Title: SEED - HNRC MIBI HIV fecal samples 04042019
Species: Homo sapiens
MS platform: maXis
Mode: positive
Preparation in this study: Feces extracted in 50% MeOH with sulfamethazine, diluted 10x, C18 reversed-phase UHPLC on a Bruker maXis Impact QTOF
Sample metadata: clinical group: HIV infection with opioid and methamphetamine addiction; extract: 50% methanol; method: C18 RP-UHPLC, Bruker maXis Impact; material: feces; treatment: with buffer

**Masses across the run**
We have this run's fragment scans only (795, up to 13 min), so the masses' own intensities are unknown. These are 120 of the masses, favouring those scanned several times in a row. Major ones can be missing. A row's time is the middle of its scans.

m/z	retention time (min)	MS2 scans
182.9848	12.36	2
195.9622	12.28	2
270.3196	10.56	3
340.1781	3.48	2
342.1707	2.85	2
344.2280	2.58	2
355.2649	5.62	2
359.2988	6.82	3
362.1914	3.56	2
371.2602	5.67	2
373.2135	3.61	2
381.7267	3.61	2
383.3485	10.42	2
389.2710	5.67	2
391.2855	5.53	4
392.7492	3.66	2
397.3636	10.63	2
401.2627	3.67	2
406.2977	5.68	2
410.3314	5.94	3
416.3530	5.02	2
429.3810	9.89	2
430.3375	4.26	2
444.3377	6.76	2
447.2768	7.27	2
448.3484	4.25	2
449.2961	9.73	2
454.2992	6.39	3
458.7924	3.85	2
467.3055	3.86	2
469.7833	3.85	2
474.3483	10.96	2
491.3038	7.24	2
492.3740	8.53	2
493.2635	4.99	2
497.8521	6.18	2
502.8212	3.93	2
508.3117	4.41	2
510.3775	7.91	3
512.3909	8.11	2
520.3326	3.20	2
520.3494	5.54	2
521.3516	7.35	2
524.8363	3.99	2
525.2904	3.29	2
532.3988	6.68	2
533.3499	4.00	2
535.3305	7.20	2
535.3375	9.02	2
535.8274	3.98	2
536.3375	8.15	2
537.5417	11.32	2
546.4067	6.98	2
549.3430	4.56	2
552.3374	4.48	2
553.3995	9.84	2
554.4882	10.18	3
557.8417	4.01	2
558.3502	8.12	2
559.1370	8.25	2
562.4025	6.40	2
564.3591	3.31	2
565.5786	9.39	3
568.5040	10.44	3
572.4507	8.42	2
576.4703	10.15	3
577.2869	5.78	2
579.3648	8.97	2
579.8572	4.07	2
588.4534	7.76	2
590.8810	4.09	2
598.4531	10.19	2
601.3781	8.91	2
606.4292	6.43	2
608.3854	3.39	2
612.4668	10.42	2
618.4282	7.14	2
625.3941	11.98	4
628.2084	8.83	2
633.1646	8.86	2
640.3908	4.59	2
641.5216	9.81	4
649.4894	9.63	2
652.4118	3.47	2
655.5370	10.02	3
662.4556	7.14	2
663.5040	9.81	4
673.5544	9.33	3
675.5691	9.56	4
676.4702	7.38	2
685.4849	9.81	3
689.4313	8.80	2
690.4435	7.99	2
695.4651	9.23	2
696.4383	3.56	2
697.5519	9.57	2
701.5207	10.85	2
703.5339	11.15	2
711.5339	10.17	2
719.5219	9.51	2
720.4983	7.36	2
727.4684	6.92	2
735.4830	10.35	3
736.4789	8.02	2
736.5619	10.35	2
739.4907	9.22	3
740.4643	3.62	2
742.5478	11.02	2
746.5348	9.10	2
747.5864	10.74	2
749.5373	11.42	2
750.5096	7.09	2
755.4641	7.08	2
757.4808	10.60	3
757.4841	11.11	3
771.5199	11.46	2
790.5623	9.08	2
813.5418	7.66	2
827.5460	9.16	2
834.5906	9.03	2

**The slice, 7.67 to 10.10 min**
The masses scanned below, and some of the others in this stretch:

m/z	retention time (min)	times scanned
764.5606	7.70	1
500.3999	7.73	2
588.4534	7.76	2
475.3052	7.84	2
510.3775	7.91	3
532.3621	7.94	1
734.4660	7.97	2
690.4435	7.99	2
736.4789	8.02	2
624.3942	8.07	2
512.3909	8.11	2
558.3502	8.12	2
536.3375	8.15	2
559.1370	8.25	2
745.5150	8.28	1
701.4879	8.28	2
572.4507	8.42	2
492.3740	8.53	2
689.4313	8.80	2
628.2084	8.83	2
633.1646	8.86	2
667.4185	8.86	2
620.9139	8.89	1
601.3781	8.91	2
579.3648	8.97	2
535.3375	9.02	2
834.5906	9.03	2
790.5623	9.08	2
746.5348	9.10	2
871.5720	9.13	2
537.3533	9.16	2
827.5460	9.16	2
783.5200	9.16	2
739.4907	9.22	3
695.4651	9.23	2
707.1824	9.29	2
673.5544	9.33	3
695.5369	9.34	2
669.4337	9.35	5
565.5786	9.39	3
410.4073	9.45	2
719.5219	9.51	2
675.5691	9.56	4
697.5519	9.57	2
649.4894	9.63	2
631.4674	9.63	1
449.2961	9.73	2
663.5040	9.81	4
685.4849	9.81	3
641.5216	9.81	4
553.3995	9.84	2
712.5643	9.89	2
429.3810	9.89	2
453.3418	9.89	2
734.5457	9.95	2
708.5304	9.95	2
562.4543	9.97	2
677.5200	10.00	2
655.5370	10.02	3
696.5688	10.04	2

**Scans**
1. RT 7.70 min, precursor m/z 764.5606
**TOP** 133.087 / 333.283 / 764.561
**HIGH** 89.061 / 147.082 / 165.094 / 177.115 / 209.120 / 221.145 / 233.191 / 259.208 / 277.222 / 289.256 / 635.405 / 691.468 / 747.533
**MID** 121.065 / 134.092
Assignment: Losses from the precursor: NH3 to 747.533. By mass alone: 89.061 C4H9O2+. Commonly read as 89.061 (polyethylene glycol unit), though other structures fit. Formula: undetermined. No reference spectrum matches.

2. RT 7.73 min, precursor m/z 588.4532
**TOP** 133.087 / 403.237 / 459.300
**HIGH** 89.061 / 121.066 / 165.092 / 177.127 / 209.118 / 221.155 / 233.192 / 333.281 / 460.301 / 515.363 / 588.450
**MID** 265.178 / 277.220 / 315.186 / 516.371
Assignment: Composition C32H62NO8+; not identified further.

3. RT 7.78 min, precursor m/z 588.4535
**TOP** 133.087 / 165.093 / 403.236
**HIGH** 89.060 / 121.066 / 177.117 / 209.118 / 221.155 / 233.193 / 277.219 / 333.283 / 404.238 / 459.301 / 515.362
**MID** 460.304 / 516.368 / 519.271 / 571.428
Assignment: Composition C32H62NO8+; not identified further.

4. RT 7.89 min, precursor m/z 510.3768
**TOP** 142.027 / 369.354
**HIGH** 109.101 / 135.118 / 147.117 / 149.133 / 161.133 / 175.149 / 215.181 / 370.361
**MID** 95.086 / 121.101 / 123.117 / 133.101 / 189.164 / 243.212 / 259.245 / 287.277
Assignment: Losses from the precursor: C2H8NO4P to 369.354. By mass alone: 161.133 C12H17+, 149.133 C11H17+, 147.117 C11H15+, 133.101 C10H13+, 123.117 C9H15+, 121.101 C9H13+, 109.101 C8H13+, 95.086 C7H11+. Formula: undetermined. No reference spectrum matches.

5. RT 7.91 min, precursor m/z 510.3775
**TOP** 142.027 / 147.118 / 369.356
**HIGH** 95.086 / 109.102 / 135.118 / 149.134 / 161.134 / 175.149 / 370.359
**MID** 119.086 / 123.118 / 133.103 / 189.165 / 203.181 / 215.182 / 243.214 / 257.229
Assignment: Losses from the precursor: C2H8NO4P to 369.356. By mass alone: 147.118 C11H15+, 119.086 C9H11+, 109.102 C8H13+, 95.086 C7H11+. Formula: undetermined. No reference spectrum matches.

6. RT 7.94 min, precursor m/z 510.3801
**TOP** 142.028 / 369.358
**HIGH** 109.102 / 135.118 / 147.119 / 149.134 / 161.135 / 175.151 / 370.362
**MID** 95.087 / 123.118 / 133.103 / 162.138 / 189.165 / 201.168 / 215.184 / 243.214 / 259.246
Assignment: Losses from the precursor: C2H8NO4P to 369.358. Formula: undetermined. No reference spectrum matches.

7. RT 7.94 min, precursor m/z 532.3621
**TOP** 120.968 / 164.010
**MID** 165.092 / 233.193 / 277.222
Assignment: Tentative formulas, best first: C24H55NO9P+ 0.37. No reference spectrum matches.

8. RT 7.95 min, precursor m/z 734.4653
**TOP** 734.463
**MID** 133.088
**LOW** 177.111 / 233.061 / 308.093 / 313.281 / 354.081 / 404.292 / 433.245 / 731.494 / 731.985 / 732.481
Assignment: Ion formula probably C44H64NO8+. This ion alone may not settle the call. Confidence 0.60.
Peaks:
- m/z 734.463 precursor
- m/z 433.245 C24H35NO6+•
- m/z 308.093 C18H14NO4+

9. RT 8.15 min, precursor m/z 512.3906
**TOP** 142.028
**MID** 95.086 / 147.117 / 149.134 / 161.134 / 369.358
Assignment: Likely formula C29H54NO4P ([M+H]+, ion C29H55NO4P+). Confidence 0.80. Likely class: Steroids and steroid derivatives.
Possible structures for C29H54NO4P [M+H]+ (probability):
- CC(C)CCCC(C)C1CCC2C3CCC4CC(OP(=O)(O)OCCN)CCC4(C)C3CCC12C (in silico) 0.16
- not listed 0.84
Peaks:
- m/z 147.117 C11H15+
- m/z 95.086 C7H11+

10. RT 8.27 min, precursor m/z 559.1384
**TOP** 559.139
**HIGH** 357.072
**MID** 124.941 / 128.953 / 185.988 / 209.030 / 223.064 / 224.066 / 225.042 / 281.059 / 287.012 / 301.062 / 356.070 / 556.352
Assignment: Likely siloxane background ion. A better scan would help confirm this. Confidence 0.90.

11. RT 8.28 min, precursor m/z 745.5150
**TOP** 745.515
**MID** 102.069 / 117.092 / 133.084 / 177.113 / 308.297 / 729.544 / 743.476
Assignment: Ion formula probably C40H73O12+. A better scan would help confirm this.

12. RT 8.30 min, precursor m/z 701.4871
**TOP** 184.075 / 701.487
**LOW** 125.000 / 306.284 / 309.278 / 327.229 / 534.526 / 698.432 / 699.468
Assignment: Tentative formulas, best first: C37H70N2O8P+ 0.16. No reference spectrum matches.

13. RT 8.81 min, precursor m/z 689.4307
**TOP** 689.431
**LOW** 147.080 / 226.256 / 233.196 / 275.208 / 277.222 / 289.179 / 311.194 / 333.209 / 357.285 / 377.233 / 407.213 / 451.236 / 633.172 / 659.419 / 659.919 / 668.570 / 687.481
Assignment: Losses from the precursor: CH2O to 659.419. Formula: undetermined. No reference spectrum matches.

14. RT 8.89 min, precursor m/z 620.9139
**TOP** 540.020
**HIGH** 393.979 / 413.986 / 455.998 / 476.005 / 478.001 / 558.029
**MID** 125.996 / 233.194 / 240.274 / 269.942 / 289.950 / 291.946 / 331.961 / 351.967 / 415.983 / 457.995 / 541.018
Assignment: Likely inorganic or metal-containing ion. A better scan would help confirm this. Confidence 0.52.

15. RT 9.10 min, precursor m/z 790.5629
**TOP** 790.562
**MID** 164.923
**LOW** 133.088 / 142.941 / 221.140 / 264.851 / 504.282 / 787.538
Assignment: Ion formula probably C42H81NO10P+. A better scan would help confirm this.

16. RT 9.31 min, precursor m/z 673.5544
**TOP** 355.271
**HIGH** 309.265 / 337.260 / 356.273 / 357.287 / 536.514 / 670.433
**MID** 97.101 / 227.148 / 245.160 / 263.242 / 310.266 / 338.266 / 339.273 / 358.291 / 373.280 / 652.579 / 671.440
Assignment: By mass alone: 97.101 C7H13+. Formula: undetermined. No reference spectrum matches.

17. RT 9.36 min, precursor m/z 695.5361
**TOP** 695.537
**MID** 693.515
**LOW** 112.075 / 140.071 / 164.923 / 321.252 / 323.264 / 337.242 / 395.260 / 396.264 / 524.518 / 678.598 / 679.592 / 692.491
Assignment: By mass alone: 140.071 C7H10NO2+. Tentative formulas, best first: C43H71N2O5+ 0.16. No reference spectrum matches.

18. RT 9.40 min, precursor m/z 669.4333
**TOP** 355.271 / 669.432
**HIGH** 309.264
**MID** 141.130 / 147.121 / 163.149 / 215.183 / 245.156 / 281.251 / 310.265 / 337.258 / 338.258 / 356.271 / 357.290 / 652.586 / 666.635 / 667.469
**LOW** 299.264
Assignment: By mass alone: 163.149 C12H19+. Formula: undetermined. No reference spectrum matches.

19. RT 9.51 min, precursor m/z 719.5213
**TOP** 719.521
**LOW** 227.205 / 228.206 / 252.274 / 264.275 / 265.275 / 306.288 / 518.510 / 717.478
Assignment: Ion formula probably C44H72NaO6+. This ion alone may not settle the call.

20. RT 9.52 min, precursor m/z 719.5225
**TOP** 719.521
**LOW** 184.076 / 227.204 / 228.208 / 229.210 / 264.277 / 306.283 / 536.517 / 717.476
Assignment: Composition C44H72NaO6+; not identified further. This ion alone may not settle the call.

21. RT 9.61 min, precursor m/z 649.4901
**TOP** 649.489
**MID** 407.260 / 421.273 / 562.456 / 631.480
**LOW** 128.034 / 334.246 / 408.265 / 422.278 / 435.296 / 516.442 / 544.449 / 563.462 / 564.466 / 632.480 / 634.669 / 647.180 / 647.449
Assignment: Losses from the precursor: H2O to 631.480. By mass alone: 128.034 C5H6NO3+. Formula: undetermined. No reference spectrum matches.

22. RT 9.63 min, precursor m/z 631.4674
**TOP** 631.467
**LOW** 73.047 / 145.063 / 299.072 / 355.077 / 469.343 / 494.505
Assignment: Ion formula probably C35H64N2NaO6+. This ion alone may not settle the call.

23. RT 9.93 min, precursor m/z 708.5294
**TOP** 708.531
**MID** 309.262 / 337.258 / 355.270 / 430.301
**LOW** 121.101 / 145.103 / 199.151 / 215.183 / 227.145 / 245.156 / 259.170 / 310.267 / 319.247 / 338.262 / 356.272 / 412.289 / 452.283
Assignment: By mass alone: 121.101 C9H13+. Formula: undetermined. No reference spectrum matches.

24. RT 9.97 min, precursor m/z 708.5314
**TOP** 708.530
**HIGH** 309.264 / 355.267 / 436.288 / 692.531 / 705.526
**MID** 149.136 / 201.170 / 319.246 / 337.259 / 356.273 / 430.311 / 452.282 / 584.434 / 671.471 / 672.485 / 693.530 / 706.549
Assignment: Formula: undetermined. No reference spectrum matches.

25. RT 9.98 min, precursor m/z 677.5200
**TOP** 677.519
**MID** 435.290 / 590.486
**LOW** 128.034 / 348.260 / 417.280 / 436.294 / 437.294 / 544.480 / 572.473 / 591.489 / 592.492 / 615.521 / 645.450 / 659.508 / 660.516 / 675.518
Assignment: Losses from the precursor: H2O to 659.508. By mass alone: 128.034 C5H6NO3+. Formula: undetermined. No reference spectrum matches.

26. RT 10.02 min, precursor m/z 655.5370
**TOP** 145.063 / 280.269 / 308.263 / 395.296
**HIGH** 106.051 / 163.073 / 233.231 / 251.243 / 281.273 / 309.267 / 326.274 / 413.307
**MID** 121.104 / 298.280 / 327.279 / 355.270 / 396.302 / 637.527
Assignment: Losses from the precursor: H2O to 637.527. Formula: undetermined. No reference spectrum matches.

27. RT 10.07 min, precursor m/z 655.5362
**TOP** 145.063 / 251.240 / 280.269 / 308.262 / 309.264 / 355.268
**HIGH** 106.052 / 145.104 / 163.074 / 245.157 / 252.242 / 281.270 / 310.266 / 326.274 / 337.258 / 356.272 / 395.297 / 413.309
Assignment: Ion formula probably C42H71O5+. A better scan would help confirm this. Much of the strong signal is not assigned to this ion.

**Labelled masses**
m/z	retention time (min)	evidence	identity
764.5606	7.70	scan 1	unlabelled
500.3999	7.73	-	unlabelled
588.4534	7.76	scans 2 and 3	probably C32H62NO8+
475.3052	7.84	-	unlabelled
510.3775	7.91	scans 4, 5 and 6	unlabelled
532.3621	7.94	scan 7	unlabelled
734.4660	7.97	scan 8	tentatively C44H64NO8+
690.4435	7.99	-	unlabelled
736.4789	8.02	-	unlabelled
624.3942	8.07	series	likely a PEG-type polymer or detergent, one of a series with steps of C2H4O
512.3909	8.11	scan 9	probably C29H54NO4P [M+H]+
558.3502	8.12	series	likely a PEG-type polymer or detergent, one of a series with steps of C2H4O
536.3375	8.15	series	likely a PEG-type polymer or detergent, one of a series with steps of C2H4O
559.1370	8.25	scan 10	probably a siloxane background ion
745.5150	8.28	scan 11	tentatively C40H73O12+
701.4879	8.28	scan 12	unlabelled
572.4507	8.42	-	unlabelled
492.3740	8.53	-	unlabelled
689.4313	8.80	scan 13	unlabelled
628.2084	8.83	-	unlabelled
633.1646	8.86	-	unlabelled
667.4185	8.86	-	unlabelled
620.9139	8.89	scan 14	probably an inorganic or metal-containing ion, in a PEG-type series, so probably a contaminant
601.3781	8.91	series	likely a PEG-type polymer or detergent, one of a series with steps of C2H4O
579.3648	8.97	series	likely a PEG-type polymer or detergent, one of a series with steps of C2H4O
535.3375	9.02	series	likely a PEG-type polymer or detergent, one of a series with steps of C2H4O
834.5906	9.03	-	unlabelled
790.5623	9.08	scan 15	tentatively C42H81NO10P+
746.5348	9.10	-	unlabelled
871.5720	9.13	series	likely a PEG-type polymer or detergent, one of a series with steps of C2H4O
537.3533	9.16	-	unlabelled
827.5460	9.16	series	likely a PEG-type polymer or detergent, one of a series with steps of C2H4O
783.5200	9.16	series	likely a PEG-type polymer or detergent, one of a series with steps of C2H4O
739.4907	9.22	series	likely a PEG-type polymer or detergent, one of a series with steps of C2H4O
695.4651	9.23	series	likely a PEG-type polymer or detergent, one of a series with steps of C2H4O
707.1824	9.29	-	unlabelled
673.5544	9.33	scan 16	unlabelled
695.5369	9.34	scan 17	unlabelled
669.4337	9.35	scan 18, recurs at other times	unlabelled (perhaps background, or a peak's tail)
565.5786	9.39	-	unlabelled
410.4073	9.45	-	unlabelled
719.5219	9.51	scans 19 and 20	tentatively C44H72NaO6+
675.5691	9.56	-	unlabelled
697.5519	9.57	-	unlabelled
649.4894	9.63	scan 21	unlabelled
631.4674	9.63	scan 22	tentatively C35H64N2NaO6+
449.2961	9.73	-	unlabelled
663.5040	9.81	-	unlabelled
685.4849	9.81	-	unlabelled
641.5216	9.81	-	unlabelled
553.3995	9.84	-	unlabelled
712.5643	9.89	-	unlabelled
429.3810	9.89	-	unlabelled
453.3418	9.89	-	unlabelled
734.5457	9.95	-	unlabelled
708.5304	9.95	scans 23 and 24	unlabelled
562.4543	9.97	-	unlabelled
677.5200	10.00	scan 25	unlabelled
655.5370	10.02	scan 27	tentatively C42H71O5+ (the spectrum may be mixed)
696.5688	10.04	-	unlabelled